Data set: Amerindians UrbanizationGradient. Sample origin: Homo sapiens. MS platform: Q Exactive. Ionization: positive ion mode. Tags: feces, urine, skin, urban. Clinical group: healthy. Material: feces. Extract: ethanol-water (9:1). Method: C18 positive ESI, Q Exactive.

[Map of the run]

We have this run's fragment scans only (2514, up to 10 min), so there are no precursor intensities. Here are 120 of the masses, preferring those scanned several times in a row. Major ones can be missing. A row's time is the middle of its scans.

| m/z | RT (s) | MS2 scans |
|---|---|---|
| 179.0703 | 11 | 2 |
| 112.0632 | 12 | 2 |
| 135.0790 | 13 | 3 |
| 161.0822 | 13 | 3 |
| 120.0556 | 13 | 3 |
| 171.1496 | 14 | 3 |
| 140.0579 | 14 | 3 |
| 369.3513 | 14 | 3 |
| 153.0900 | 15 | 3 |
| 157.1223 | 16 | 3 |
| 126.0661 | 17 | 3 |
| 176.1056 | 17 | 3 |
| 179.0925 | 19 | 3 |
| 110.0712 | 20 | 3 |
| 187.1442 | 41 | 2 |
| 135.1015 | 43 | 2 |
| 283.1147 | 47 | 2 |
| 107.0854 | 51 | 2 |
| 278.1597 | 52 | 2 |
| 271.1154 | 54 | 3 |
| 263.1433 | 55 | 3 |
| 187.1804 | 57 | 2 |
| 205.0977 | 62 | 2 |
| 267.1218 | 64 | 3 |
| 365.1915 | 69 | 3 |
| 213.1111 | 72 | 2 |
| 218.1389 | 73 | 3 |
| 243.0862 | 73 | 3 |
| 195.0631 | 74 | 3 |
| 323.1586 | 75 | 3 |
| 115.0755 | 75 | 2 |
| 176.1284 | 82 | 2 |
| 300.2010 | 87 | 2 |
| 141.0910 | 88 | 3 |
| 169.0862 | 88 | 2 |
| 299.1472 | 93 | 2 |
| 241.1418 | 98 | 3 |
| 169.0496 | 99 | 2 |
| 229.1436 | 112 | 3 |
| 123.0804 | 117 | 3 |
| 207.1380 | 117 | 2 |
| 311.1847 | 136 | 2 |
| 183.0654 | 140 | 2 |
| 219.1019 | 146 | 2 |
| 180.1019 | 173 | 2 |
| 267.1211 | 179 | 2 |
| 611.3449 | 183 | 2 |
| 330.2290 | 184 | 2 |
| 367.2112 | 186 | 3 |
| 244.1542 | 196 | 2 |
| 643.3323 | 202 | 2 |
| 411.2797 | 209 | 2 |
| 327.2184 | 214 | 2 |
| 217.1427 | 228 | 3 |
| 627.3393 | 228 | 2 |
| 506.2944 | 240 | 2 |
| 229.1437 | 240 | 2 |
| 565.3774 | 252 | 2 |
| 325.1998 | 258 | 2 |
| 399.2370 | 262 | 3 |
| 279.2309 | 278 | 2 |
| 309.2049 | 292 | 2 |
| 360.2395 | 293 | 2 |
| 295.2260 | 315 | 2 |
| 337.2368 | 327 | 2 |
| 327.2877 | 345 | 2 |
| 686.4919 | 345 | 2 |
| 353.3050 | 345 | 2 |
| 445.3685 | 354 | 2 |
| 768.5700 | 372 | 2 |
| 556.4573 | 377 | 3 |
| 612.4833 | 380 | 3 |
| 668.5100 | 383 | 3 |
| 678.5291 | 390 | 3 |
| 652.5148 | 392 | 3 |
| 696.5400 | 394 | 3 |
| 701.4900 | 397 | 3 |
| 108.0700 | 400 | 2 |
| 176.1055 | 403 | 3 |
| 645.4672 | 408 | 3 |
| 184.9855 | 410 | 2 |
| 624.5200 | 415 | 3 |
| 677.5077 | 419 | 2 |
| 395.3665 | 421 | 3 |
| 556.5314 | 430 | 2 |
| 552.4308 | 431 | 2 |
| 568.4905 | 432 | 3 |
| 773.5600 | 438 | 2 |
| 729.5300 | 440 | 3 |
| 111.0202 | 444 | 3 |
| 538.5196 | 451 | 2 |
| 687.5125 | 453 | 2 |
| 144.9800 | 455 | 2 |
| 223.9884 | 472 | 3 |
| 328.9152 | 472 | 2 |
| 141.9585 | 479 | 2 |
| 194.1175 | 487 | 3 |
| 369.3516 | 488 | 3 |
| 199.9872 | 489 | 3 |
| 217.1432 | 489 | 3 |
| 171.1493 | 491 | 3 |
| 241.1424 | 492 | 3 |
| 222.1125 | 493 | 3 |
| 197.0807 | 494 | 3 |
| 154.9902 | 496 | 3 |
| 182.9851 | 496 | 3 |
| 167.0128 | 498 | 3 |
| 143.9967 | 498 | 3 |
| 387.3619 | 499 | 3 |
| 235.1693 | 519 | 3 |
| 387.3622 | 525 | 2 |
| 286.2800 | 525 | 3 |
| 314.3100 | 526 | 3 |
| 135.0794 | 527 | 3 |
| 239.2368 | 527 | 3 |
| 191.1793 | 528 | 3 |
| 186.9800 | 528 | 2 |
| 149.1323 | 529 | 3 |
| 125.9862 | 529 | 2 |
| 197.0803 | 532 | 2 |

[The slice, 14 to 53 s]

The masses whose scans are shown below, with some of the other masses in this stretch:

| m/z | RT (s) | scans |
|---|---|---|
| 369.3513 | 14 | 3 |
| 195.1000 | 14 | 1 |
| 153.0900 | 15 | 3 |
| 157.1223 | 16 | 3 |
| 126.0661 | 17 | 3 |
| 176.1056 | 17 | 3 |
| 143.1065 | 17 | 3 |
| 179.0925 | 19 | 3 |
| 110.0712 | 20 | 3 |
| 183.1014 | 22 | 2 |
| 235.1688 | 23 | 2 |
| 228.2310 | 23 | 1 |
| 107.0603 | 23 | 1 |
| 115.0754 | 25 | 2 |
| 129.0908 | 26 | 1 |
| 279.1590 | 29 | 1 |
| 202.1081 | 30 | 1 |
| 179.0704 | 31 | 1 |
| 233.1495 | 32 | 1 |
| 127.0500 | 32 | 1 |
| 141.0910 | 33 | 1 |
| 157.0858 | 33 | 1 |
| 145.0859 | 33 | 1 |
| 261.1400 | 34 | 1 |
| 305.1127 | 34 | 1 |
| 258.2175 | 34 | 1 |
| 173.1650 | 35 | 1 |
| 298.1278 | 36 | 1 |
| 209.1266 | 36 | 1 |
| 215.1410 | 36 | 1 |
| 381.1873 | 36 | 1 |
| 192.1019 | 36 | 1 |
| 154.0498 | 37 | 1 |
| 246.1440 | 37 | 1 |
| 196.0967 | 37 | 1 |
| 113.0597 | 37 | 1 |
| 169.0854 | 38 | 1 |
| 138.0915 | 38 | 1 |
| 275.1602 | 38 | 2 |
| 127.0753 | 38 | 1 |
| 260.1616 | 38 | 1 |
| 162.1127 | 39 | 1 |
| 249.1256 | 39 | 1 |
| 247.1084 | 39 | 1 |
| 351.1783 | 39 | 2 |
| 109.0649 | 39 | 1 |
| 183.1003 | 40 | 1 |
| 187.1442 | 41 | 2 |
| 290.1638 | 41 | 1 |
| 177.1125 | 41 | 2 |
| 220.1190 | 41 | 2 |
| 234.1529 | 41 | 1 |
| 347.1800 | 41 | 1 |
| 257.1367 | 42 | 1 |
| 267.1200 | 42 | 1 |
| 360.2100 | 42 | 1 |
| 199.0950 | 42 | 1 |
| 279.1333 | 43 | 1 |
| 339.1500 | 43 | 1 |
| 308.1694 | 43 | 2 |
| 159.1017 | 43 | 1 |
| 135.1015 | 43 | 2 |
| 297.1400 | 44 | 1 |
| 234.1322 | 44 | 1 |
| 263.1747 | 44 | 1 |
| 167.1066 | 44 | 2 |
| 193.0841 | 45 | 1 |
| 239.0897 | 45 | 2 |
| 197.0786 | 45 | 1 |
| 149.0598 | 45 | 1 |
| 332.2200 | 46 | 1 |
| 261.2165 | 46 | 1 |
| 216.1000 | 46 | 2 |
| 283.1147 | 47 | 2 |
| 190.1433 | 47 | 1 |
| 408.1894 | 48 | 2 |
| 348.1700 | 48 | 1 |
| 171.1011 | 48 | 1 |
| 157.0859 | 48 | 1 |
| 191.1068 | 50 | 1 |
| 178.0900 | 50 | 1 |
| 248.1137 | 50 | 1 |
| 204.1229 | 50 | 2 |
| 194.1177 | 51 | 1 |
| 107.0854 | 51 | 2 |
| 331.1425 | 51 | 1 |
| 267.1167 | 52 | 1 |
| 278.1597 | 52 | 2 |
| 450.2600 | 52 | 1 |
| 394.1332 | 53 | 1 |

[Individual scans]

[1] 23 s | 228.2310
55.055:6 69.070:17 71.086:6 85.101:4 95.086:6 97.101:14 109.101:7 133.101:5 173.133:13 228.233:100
Ion formula C14H30NO+; adduct and structure open. Estimated probability 0.95.
Peaks:
- 55.055 = C4H7+
- 69.070 = C5H9+
- 71.086 = C5H11+
- 85.101 = C6H13+
- 95.086 = C7H11+
- 97.101 = C7H13+
- 109.101 = C8H13+
- 228.233 = precursor

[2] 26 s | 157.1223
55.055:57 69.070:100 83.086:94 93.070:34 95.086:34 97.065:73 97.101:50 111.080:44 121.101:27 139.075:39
Likely formula C9H16O2 ([M+H]+, ion C9H17O2+). Estimated probability 0.97. Likely class: Lactones.
Candidates for C9H16O2 [M+H]+, with the chance of each:
- Hept-trans-2-en-1-yl acetate, CCCCC=CCOC(C)=O (0.07)
- hex-2-en-1-yl propanoate, CCCC=CCOC(=O)CC (0.06)
- Delta-nonalactone, CCCCC1CCCC(=O)O1 (0.04)
- Allyl hexanoate, C=CCOC(=O)CCCCC (0.03)
- something else (0.80)
Peaks:
- 55.055 = C4H7+
- 69.070 = C5H9+ (loss of C4H8O2)
- 83.086 = C6H11+ (loss of C3H6O2)
- 93.070 = C7H9+
- 95.086 = C7H11+ (loss of C2H6O2)
- 97.065 = C6H9O+ (loss of C3H8O)
- 97.101 = C7H13+ (loss of C2H4O2)
- 111.080 = C7H11O+ (loss of C2H6O)

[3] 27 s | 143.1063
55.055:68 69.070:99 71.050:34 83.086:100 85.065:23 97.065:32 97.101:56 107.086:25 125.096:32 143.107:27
Likely formula C8H14O2 ([M+H]+, ion C8H15O2+). Estimated probability 0.81.
Candidates for C8H14O2 [M+H]+, with the chance of each:
- CCCC1CCCC(=O)O1 (0.10)
- something else (0.90)
Peaks:
- 55.055 = C4H7+ (loss of C4H8O2)
- 69.070 = C5H9+ (loss of C3H6O2)
- 71.050 = C4H7O+ (loss of C4H8O)
- 83.086 = C6H11+ (loss of C2H4O2)
- 85.065 = C5H9O+ (loss of C3H6O)
- 97.065 = C6H9O+ (loss of C2H6O)
- 97.101 = C7H13+ (loss of CH2O2)
- 107.086 = C8H11+ (loss of 2 H2O)
- 143.107 = precursor

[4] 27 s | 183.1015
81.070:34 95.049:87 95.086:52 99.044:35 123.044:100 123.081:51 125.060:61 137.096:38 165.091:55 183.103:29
Ion formula C10H15O3+; adduct and structure open. Estimated probability 1.00.
Peaks:
- 81.070 = C6H9+
- 95.049 = C6H7O+ (loss of C4H8O2)
- 95.086 = C7H11+ (loss of C3H4O3)
- 99.044 = C5H7O2+ (loss of C5H8O)
- 123.044 = C7H7O2+ (loss of C3H8O)
- 125.060 = C7H9O2+ (loss of C3H6O)
- 137.096 = C9H13O+ (loss of CH2O2)
- 165.091 = C10H13O2+ (loss of H2O)
- 183.103 = precursor

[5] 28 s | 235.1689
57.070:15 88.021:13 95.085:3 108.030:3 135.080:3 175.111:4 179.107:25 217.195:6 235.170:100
Likely 3,5-Ditert-butyl-4-hydroxybenzaldehyde, CC(C)(C)c1cc(C=O)cc(C(C)(C)C)c1O or a close isomer (C15H22O2, [M+H]+). Estimated probability 0.78.
Candidates for C15H22O2 [M+H]+, with the chance of each:
- 3,5-Ditert-butyl-4-hydroxybenzaldehyde, CC(C)(C)c1cc(C=O)cc(C(C)(C)C)c1O (0.48)
- 3,5-Di-tert-butylsalicylaldehyde, CC(C)(C)c1cc(C=O)c(O)c(C(C)(C)C)c1 (0.09)
- something else (0.43)
Peaks:
- 57.070 = C4H9+
- 95.085 = C7H11+
- 135.080 = C9H11O+
- 179.107 = C11H15O2+ (loss of C4H8)
- 235.170 = precursor

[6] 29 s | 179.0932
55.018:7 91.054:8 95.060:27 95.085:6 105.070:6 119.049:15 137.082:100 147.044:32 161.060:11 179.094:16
Likely formula C8H10N4O ([M+H]+, ion C8H11N4O+). This scan alone may not settle the call. Estimated probability 0.74.
Peaks:
- 55.018 = C3H3O+
- 95.060 = C5H7N2+ (loss of C3H4N2O)
- 137.082 = C6H9N4+ (loss of C2H2O)
- 179.094 = precursor

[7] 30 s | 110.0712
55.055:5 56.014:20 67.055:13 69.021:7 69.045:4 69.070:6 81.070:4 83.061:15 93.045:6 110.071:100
Likely formula C5H7N3 ([M+H]+, ion C5H8N3+).

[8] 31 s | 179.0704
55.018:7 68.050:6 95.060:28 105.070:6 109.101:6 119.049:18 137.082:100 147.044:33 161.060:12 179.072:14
Ion formula C10H11O3+; adduct and structure open. Some main peaks are unassigned, so the spectrum may be mixed.

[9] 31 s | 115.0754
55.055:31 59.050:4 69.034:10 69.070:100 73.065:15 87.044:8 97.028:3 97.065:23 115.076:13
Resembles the [M+H]+ spectrum of Mevalolactone (CC1(O)CCOC(=O)C1, m/z 131.0703); the precursor differs by -O. Likely C6H10O2, observed as [M+H]+. Reads as one oxygen fewer (a deoxy form). The link is tentative.
Peaks:
- 55.055 = C4H7+ (loss of C2H4O2)
- 59.050 = C3H7O+ (loss of C3H4O)
- 69.034 = C4H5O+ (loss of C2H6O)
- 69.070 = C5H9+ (loss of CH2O2)
- 73.065 = C4H9O+ (loss of C2H2O)
- 87.044 = C4H7O2+ (loss of C2H4)
- 97.065 = C6H9O+ (loss of H2O)
- 115.076 = precursor

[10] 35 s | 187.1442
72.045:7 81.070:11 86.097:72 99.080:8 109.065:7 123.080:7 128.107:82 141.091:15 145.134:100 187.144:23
Ion formula C9H19N2O2+; adduct and structure open. Estimated probability 1.00. Likely class: Carboxylic acids and derivatives. Possibly formed in the source.
Peaks:
- 72.045 = C3H6NO+
- 81.070 = C6H9+
- 86.097 = C5H12N+
- 99.080 = C6H11O+ (loss of C3H8N2O)
- 109.065 = C7H9O+
- 128.107 = C7H14NO+ (loss of C2H5NO)
- 141.091 = C8H13O2+ (loss of CH6N2)
- 145.134 = C7H17N2O+ (loss of C2H2O)
- 187.144 = precursor

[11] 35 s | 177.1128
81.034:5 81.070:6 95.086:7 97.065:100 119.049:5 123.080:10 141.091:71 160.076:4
Likely formula C8H16O4 ([M+H]+, ion C8H17O4+). Estimated probability 0.96.
Candidates for C8H16O4 [M+H]+, with the chance of each:
- CC(O)C1(O)CCC(O)OC1C (in silico) (0.18)
- 2,3-Dihydropyrenophorolic acid, CC(O)CCC(O)CCC(=O)O (0.04)
- something else (0.78)
Peaks:
- 81.034 = C5H5O+
- 81.070 = C6H9+
- 95.086 = C7H11+
- 97.065 = C6H9O+
- 141.091 = C8H13O2+ (loss of 2 H2O)

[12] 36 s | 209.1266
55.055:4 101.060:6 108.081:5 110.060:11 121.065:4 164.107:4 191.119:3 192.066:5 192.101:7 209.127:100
Likely N-(5-acetamidopentyl)acetamide, CC(=O)NCCCCCNC(C)=O (C9H18N2O2, [M+Na]+). This ion alone may not settle the call. Estimated probability 0.70.
Peaks:
- 55.055 = C4H7+
- 101.060 = C5H9O2+
- 108.081 = C7H10N+
- 110.060 = C6H8NO+
- 121.065 = C8H9O+
- 209.127 = precursor

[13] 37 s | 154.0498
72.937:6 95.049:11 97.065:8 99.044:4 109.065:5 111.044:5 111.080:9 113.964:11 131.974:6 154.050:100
Tentative composition C7H8NO3+.

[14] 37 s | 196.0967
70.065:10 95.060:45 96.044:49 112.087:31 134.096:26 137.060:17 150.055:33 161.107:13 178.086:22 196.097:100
Likely formula C10H13NO3 ([M+H]+, ion C10H14NO3+). Estimated probability 0.76.
Peaks:
- 70.065 = C4H8N+
- 96.044 = C5H6NO+
- 134.096 = C9H12N+ (loss of CH2O3)
- 137.060 = C8H9O2+ (loss of C2H5NO)
- 150.055 = C8H8NO2+ (loss of C2H6O)
- 178.086 = C10H12NO2+ (loss of H2O)
- 196.097 = precursor

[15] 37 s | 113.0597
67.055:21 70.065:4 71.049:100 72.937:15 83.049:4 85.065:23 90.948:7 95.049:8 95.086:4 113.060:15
Likely formula C6H8O2 ([M+H]+, ion C6H9O2+). This scan alone may not settle the call. Estimated probability 0.80.
Peaks:
- 67.055 = C5H7+ (loss of CH2O2)
- 71.049 = C4H7O+ (loss of C2H2O)
- 85.065 = C5H9O+ (loss of CO)
- 95.049 = C6H7O+ (loss of H2O)
- 113.060 = precursor

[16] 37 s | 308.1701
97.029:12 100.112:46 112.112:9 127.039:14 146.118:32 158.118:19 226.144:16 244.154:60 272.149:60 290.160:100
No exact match. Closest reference: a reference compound, CC(C)CC(NC(C=O)C(O)C(O)C(O)CO)C(=O)O ([M+H]+ 294.1547), shifted by +14.0157 (+CH2). That gives C13H25NO7 ([M+H]+). The scaffold is a hypothesis.
Peaks:
- 97.029 = C5H5O2+
- 100.112 = C6H14N+
- 112.112 = C7H14N+
- 127.039 = C6H7O3+
- 146.118 = C7H16NO2+
- 158.118 = C8H16NO2+
- 226.144 = C12H20NO3+
- 244.154 = C12H22NO4+ (loss of CH2O2 + H2O)
- 272.149 = C13H22NO5+ (loss of 2 H2O)
- 290.160 = C13H24NO6+ (loss of H2O)

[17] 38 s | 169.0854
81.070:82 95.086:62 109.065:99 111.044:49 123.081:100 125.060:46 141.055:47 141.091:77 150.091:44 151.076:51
Likely formula C9H12O3 ([M+H]+, ion C9H13O3+). Estimated probability 0.82.
Candidates for C9H12O3 [M+H]+, with the chance of each:
- 8-oxaspiro[4.5]decane-7,9-dione, O=C1CC2(CCCC2)CC(=O)O1 (0.06)
- Epoxyoxophorone, CC1(C)CC(=O)C2OC2(C)C1=O (0.05)
- something else (0.89)
Peaks:
- 81.070 = C6H9+ (loss of C3H4O3)
- 95.086 = C7H11+ (loss of C2H2O3)
- 109.065 = C7H9O+ (loss of C2H4O2)
- 111.044 = C6H7O2+ (loss of C3H6O)
- 125.060 = C7H9O2+ (loss of C2H4O)
- 141.055 = C7H9O3+ (loss of C2H4)
- 141.091 = C8H13O2+ (loss of CO)
- 151.076 = C9H11O2+ (loss of H2O)

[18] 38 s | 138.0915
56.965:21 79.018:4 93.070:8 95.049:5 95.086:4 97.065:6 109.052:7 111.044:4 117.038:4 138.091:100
Likely formula C8H11NO ([M+H]+, ion C8H12NO+). Estimated probability 0.75.
Peaks:
- 79.018 = C5H3O+ (loss of C3H9N)
- 93.070 = C7H9+ (loss of CH3NO)
- 95.049 = C6H7O+ (loss of C2H5N)
- 95.086 = C7H11+ (loss of HNCO)
- 97.065 = C6H9O+ (loss of C2H3N)
- 109.052 = C6H7NO+•
- 138.091 = precursor

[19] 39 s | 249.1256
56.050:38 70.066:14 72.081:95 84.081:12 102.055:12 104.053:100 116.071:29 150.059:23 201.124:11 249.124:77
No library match. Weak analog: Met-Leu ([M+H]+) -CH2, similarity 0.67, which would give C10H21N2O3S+. Tentative formulas, best first: C10H21N2O3S+ 0.78. The first would be C10H20N2O3S as [M+H]+. Under C10H21N2O3S+: assigned product ions: 201.124 C9H17N2O3+, 150.059 C5H12NO2S+, 116.071 C5H10NO2+, 104.053 C4H10NS+, 102.055 C4H8NO2+, 84.081 C5H10N+, 72.081 C4H10N+, 70.066 C4H8N+, 56.050 C3H6N+.

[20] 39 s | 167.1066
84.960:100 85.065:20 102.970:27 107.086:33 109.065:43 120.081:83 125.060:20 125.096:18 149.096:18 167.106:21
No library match. Formula: undetermined. Precursor loses H2O to 149.096, C3H6 to 125.060, C2H4O2 to 107.086. By mass alone: 149.096 C10H13O+, 125.060 C7H9O2+, 120.081 C8H10N+, 109.065 C7H9O+, 107.086 C8H11+, 85.065 C5H9O+. Possible markers: 120.081 (phenylalanine immonium).

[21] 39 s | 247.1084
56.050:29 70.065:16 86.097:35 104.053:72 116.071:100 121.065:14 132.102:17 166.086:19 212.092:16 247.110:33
Tentative composition C13H15N2O3+. This scan alone may not settle the call. Estimated probability 0.77.
Peaks:
- 56.050 = C3H6N+
- 70.065 = C4H8N+
- 116.071 = C5H10NO2+
- 121.065 = C8H9O+
- 166.086 = C9H12NO2+ (loss of C4H3NO)
- 247.110 = precursor

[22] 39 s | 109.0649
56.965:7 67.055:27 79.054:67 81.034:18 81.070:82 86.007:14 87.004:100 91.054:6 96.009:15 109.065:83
Likely formula C7H8O ([M+H]+, ion C7H9O+). Estimated probability 0.94.
Candidates for C7H8O [M+H]+, with the chance of each:
- 2-Allylfuran, C=CCc1ccco1 (0.06)
- 3-prop-2-enylfuran, C=CCc1ccoc1 (0.04)
- something else (0.90)
Peaks:
- 67.055 = C5H7+ (loss of C2H2O)
- 79.054 = C6H7+ (loss of CH2O)
- 81.034 = C5H5O+ (loss of C2H4)
- 81.070 = C6H9+ (loss of CO)
- 91.054 = C7H7+ (loss of H2O)
- 109.065 = precursor

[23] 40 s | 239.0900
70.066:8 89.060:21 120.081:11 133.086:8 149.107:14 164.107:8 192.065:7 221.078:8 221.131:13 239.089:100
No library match. Formula: undetermined. By mass alone: 120.081 C8H10N+, 89.060 C4H9O2+, 70.066 C4H8N+. Possible markers: 120.081 (phenylalanine immonium), 89.060 (polyethylene glycol unit), 70.066 (proline immonium).

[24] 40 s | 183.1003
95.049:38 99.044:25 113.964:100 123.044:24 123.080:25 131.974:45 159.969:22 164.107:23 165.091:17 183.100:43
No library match. Formula: undetermined. Precursor loses H2O to 165.091. By mass alone: 123.044 C7H7O2+, 99.044 C5H7O2+, 95.049 C6H7O+.

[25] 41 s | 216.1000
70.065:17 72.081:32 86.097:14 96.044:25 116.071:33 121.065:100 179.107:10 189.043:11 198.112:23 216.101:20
Tentative composition C11H15NNaO2+. This ion alone may not settle the call. Estimated probability 0.85.
Peaks:
- 70.065 = C4H8N+
- 72.081 = C4H10N+
- 86.097 = C5H12N+
- 96.044 = C5H6NO+
- 116.071 = C5H10NO2+
- 121.065 = C8H9O+ (loss of C3H6NNaO)
- 179.107 = C11H15O2+ (loss of NNa)
- 216.101 = precursor

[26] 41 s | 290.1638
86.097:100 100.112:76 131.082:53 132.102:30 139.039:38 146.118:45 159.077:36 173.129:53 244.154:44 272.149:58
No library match. Formula: undetermined. By mass alone: 132.102 C6H14NO2+, 131.082 C5H11N2O2+, 100.112 C6H14N+, 86.097 C5H12N+. Possible markers: 86.097 (leucine or isoleucine immonium).

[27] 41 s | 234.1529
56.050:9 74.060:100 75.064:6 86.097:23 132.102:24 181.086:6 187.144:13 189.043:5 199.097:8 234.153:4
[M+H]+ of C10H20N2O4; a weak lead is Ile-Thr, CCC(C)C(N)C(=O)NC(C(=O)O)C(C)O or something close to it. Estimated probability 0.50. Likely class: Carboxylic acids and derivatives. What was isolated is the M+1 isotope of that ion.

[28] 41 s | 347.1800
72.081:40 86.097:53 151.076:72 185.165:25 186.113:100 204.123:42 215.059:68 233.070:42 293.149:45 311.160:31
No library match. Formula: undetermined. Precursor loses 2 H2O to 311.160, 3 H2O to 293.149. By mass alone: 86.097 C5H12N+, 72.081 C4H10N+. Possible markers: 86.097 (leucine or isoleucine immonium).

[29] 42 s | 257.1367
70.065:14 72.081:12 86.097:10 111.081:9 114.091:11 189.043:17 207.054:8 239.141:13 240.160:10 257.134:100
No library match. Formula: undetermined. By mass alone: 114.091 C6H12NO+, 111.081 C7H11O+, 86.097 C5H12N+, 72.081 C4H10N+, 70.065 C4H8N+. Possible markers: 86.097 (leucine or isoleucine immonium), 70.065 (proline immonium).

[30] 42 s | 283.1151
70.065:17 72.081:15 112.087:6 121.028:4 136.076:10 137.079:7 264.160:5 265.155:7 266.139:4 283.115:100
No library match. Tentative formulas, best first: C10H15N6O4+ 0.77. The first would be C10H14N6O4 as [M+H]+. Under C10H15N6O4+: peaks explained: 112.087 C5H10N3+, 72.081 C4H10N+, 70.065 C4H8N+.

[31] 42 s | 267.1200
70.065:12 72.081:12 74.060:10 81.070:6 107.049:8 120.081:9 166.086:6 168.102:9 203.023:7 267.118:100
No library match. Formula: undetermined. By mass alone: 120.081 C8H10N+, 81.070 C6H9+, 74.060 C3H8NO+, 72.081 C4H10N+, 70.065 C4H8N+. Possible markers: 120.081 (phenylalanine immonium), 70.065 (proline immonium).

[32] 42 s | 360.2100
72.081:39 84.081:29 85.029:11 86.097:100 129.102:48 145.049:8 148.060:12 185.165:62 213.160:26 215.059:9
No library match. Formula: undetermined. By mass alone: 129.102 C6H13N2O+, 86.097 C5H12N+, 85.029 C4H5O2+, 84.081 C5H10N+, 72.081 C4H10N+. Possible markers: 86.097 (leucine or isoleucine immonium), 84.081 (lysine or pipecolate immonium).

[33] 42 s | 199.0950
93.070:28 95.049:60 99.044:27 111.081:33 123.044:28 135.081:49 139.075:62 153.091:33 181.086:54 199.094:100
Comes out with scan 11, and together they fit one molecule, C8H16O4, as [M+H]+ there and [M+Na]+ here. From this scan alone: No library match. Formula: undetermined. Precursor loses H2O to 181.086. By mass alone: 135.081 C9H11O+, 123.044 C7H7O2+, 111.081 C7H11O+, 99.044 C5H7O2+, 95.049 C6H7O+, 93.070 C7H9+.

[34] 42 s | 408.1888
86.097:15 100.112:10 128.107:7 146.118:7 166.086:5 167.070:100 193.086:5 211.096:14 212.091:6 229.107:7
Likely formula C17H26O10 ([M+NH4]+, ion C17H30NO10+). This scan alone may not settle the call. Estimated probability 0.84.
Candidates for C17H26O10 [M+NH4]+, with the chance of each:
- COc1cc(CC(O)CO)cc(OC)c1OC1OC(CO)C(O)C(O)C1O (0.42)
- Todatriol glucoside, COc1cc(CC(O)COC2OC(CO)C(O)C(O)C2O)cc(O)c1OC (0.08)
- COc1cc(CC(O)COC2OC(CO)C(O)C(O)C2O)cc(OC)c1O (0.05)
- something else (0.45)
Peaks:
- 166.086 = C9H12NO2+
- 167.070 = C9H11O3+
- 193.086 = C11H13O3+
- 211.096 = C11H15O4+
- 212.091 = C10H14NO4+
- 229.107 = C11H17O5+

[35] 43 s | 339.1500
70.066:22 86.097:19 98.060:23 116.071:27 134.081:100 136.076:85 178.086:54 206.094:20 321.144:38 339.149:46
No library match. Formula: undetermined. By mass alone: 136.076 C8H10NO+, 134.081 C5H12NO3+, 116.071 C5H10NO2+, 98.060 C5H8NO+, 86.097 C5H12N+, 70.066 C4H8N+. Possible markers: 136.076 (tyrosine immonium), 86.097 (leucine or isoleucine immonium), 70.066 (proline immonium).

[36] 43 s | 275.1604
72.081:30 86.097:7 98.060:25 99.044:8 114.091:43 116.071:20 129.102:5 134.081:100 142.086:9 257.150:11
Likely formula C12H22N2O5 ([M+H]+, ion C12H23N2O5+). Estimated probability 0.99. Likely class: Carboxylic acids and derivatives.
Candidates for C12H22N2O5 [M+H]+, with the chance of each:
- CC(=O)NC(C(=O)NCC(C)(O)CC(=O)O)C(C)C (0.49)
- something else (0.51)
Peaks:
- 72.081 = C4H10N+
- 86.097 = C5H12N+
- 98.060 = C5H8NO+
- 99.044 = C5H7O2+
- 114.091 = C6H12NO+
- 116.071 = C5H10NO2+
- 129.102 = C6H13N2O+
- 134.081 = C5H12NO3+
- 142.086 = C7H12NO2+
- 257.150 = C12H21N2O4+ (loss of H2O)

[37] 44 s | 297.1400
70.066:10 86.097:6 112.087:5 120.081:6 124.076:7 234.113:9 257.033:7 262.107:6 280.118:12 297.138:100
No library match. Formula: undetermined. By mass alone: 120.081 C8H10N+, 112.087 C5H10N3+, 86.097 C5H12N+, 70.066 C4H8N+. Possible markers: 120.081 (phenylalanine immonium), 86.097 (leucine or isoleucine immonium), 70.066 (proline immonium).

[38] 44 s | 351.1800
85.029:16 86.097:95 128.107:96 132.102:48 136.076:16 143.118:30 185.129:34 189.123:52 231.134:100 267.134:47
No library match. Formula: undetermined. By mass alone: 143.118 C7H15N2O+, 132.102 C6H14NO2+, 128.107 C7H14NO+, 86.097 C5H12N+, 85.029 C4H5O2+. Possible markers: 86.097 (leucine or isoleucine immonium).

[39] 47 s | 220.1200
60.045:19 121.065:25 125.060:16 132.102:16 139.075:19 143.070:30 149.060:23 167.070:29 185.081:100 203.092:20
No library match. Formula: undetermined. By mass alone: 143.070 C7H11O3+, 60.045 C2H6NO+.

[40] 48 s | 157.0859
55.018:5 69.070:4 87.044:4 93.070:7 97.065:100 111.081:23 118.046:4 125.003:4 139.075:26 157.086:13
Ion formula C8H13O3+; adduct and structure open. Estimated probability 1.00.
Peaks:
- 55.018 = C3H3O+
- 87.044 = C4H7O2+ (loss of C4H6O)
- 93.070 = C7H9+ (loss of CH2O2 + H2O)
- 97.065 = C6H9O+ (loss of C2H4O2)
- 111.081 = C7H11O+ (loss of CH2O2)
- 139.075 = C8H11O2+ (loss of H2O)
- 157.086 = precursor

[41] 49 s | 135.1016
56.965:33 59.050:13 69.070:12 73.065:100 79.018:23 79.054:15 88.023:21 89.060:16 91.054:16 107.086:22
[M+H]+ of C6H14O3; best candidate, uncertain: 2-(2-Ethoxyethoxy)ethanol, CCOCCOCCO. Estimated probability 0.52.
Candidates for C6H14O3 [M+H]+, with the chance of each:
- 2-(2-Ethoxyethoxy)ethanol, CCOCCOCCO (0.52)
- 2-(1-ethoxyethoxy)ethanol, CCOC(C)OCCO (0.04)
- something else (0.44)
Peaks:
- 59.050 = C3H7O+ (loss of C3H8O2)
- 69.070 = C5H9+
- 73.065 = C4H9O+ (loss of C2H6O2)
- 89.060 = C4H9O2+ (loss of C2H6O)

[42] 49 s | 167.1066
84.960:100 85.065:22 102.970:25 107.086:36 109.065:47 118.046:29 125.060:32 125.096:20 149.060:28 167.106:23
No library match. Formula: undetermined. Precursor loses C3H6 to 125.060, C2H4O2 to 107.086. By mass alone: 125.060 C7H9O2+, 109.065 C7H9O+, 107.086 C8H11+, 85.065 C5H9O+.

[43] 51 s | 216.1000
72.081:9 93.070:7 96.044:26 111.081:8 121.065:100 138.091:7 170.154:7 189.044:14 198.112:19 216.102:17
Ion formula C11H15NNaO2+; adduct and structure open. This ion alone may not settle the call. Estimated probability 0.94.
Peaks:
- 72.081 = C4H10N+
- 93.070 = C7H9+
- 96.044 = C5H6NO+
- 111.081 = C7H11O+
- 121.065 = C8H9O+ (loss of C3H6NNaO)
- 138.091 = C8H12NO+ (loss of C3H3NaO)

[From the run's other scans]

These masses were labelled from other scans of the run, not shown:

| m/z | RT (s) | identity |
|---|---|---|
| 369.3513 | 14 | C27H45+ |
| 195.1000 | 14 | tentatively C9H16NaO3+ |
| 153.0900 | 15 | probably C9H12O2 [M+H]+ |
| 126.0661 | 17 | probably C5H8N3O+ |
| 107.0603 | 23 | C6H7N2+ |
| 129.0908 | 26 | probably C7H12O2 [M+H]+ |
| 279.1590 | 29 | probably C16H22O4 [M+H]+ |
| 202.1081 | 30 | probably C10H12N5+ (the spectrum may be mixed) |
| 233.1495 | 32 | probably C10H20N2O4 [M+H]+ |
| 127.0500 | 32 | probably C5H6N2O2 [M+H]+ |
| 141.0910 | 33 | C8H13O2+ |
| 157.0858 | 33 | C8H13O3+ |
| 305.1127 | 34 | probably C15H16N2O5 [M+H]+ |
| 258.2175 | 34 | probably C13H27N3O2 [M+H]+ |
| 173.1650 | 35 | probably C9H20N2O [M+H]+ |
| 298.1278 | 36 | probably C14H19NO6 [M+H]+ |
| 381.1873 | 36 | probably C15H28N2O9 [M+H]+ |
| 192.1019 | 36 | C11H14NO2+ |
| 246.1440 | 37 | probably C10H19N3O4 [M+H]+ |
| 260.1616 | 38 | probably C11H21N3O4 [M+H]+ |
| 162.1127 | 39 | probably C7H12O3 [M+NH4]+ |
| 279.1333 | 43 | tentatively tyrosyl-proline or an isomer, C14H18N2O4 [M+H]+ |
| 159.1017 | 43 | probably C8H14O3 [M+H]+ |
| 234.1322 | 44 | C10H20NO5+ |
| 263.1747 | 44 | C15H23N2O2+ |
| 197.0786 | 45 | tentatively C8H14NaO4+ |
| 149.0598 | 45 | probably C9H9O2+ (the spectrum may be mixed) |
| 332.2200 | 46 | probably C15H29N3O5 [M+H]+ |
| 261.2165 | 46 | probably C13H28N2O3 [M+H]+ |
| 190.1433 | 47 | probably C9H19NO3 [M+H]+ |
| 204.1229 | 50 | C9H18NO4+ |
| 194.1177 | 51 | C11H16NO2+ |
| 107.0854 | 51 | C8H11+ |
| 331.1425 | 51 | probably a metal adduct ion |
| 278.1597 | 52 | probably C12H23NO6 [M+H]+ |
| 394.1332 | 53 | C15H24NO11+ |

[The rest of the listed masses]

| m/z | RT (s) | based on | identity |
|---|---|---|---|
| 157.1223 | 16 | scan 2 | probably C9H16O2 [M+H]+ |
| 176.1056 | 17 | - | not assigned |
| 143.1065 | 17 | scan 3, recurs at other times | probably C8H14O2 [M+H]+ (perhaps background, or a peak's tail) |
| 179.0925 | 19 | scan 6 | probably C8H10N4O [M+H]+ |
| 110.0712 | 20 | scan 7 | probably C5H7N3 [M+H]+ |
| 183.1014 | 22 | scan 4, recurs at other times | C10H15O3+ (perhaps background, or a peak's tail) |
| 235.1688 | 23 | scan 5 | likely 3,5-Ditert-butyl-4-hydroxybenzaldehyde or an isomer, C15H22O2 [M+H]+, usually a lab contaminant |
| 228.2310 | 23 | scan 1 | C14H30NO+ |
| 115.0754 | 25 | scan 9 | probably C6H10O2 [M+H]+ |
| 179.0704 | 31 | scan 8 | probably C10H11O3+ (the spectrum may be mixed) |
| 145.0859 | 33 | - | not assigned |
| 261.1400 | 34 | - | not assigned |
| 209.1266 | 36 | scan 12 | likely N-(5-acetamidopentyl)acetamide, C9H18N2O2 [M+Na]+ |
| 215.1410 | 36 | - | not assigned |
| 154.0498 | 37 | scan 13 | tentatively C7H8NO3+ |
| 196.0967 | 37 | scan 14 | probably C10H13NO3 [M+H]+ |
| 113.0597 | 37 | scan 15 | probably C6H8O2 [M+H]+ |
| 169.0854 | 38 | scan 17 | probably C9H12O3 [M+H]+ |
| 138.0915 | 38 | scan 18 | probably C8H11NO [M+H]+ |
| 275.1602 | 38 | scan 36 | probably C12H22N2O5 [M+H]+ |
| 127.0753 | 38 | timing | probably [M+H-H2O]+ of the molecule that gives 162.1127 (C7H12O3) |
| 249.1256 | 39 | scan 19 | not assigned |
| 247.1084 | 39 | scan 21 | tentatively C13H15N2O3+ |
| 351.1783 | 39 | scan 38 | not assigned |
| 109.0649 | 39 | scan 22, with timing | probably [M+H-2H2O]+ of the molecule that gives 162.1127 (C7H12O3) |
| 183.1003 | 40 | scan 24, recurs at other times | not assigned (perhaps background, or a peak's tail) |
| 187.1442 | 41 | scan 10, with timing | probably [M+H]+ of the molecule that gives 209.1266 (likely N-(5-acetamidopentyl)acetamide) |
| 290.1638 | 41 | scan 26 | not assigned |
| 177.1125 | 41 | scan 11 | probably C8H16O4 [M+H]+ |
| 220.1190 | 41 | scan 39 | not assigned |
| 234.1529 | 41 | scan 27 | perhaps an isotope peak of C10H21N2O4+ |
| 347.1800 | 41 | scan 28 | not assigned |
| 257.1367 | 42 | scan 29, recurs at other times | not assigned (perhaps background, or a peak's tail) |
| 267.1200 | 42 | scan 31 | not assigned |
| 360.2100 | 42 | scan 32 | not assigned |
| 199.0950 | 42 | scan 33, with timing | probably [M+Na]+ of the molecule that gives 177.1125 (C8H16O4) |
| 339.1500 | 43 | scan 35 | not assigned |
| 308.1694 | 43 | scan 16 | probably C13H25NO7 [M+H]+ |
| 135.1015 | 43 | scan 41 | tentatively 2-(2-Ethoxyethoxy)ethanol, C6H14O3 [M+H]+, usually a lab contaminant |
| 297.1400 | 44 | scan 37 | not assigned |
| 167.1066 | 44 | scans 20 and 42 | not assigned |
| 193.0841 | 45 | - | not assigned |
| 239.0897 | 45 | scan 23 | not assigned |
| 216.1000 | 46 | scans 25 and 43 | tentatively C11H15NNaO2+ |
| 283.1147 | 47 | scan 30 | not assigned |
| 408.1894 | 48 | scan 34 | probably C17H26O10 [M+NH4]+ |
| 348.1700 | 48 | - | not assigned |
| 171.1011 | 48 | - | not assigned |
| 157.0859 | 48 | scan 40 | C8H13O3+ |
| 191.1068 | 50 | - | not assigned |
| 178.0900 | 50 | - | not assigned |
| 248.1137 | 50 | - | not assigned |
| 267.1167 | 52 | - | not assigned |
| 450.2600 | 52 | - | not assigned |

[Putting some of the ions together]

- At 36 s, 2 masses probably come from one molecule, likely N-(5-acetamidopentyl)acetamide (C9H18N2O2): 209.1266 [M+Na]+ and 187.1442 [M+H]+.
- At 39 s, 3 masses probably come from one molecule, C7H12O3: 162.1127 [M+NH4]+, 127.0753 [M+H-H2O]+ and 109.0649 [M+H-2H2O]+.
- At 41 s, 2 masses probably come from one molecule, C8H16O4: 177.1125 [M+H]+ and 199.0950 [M+Na]+.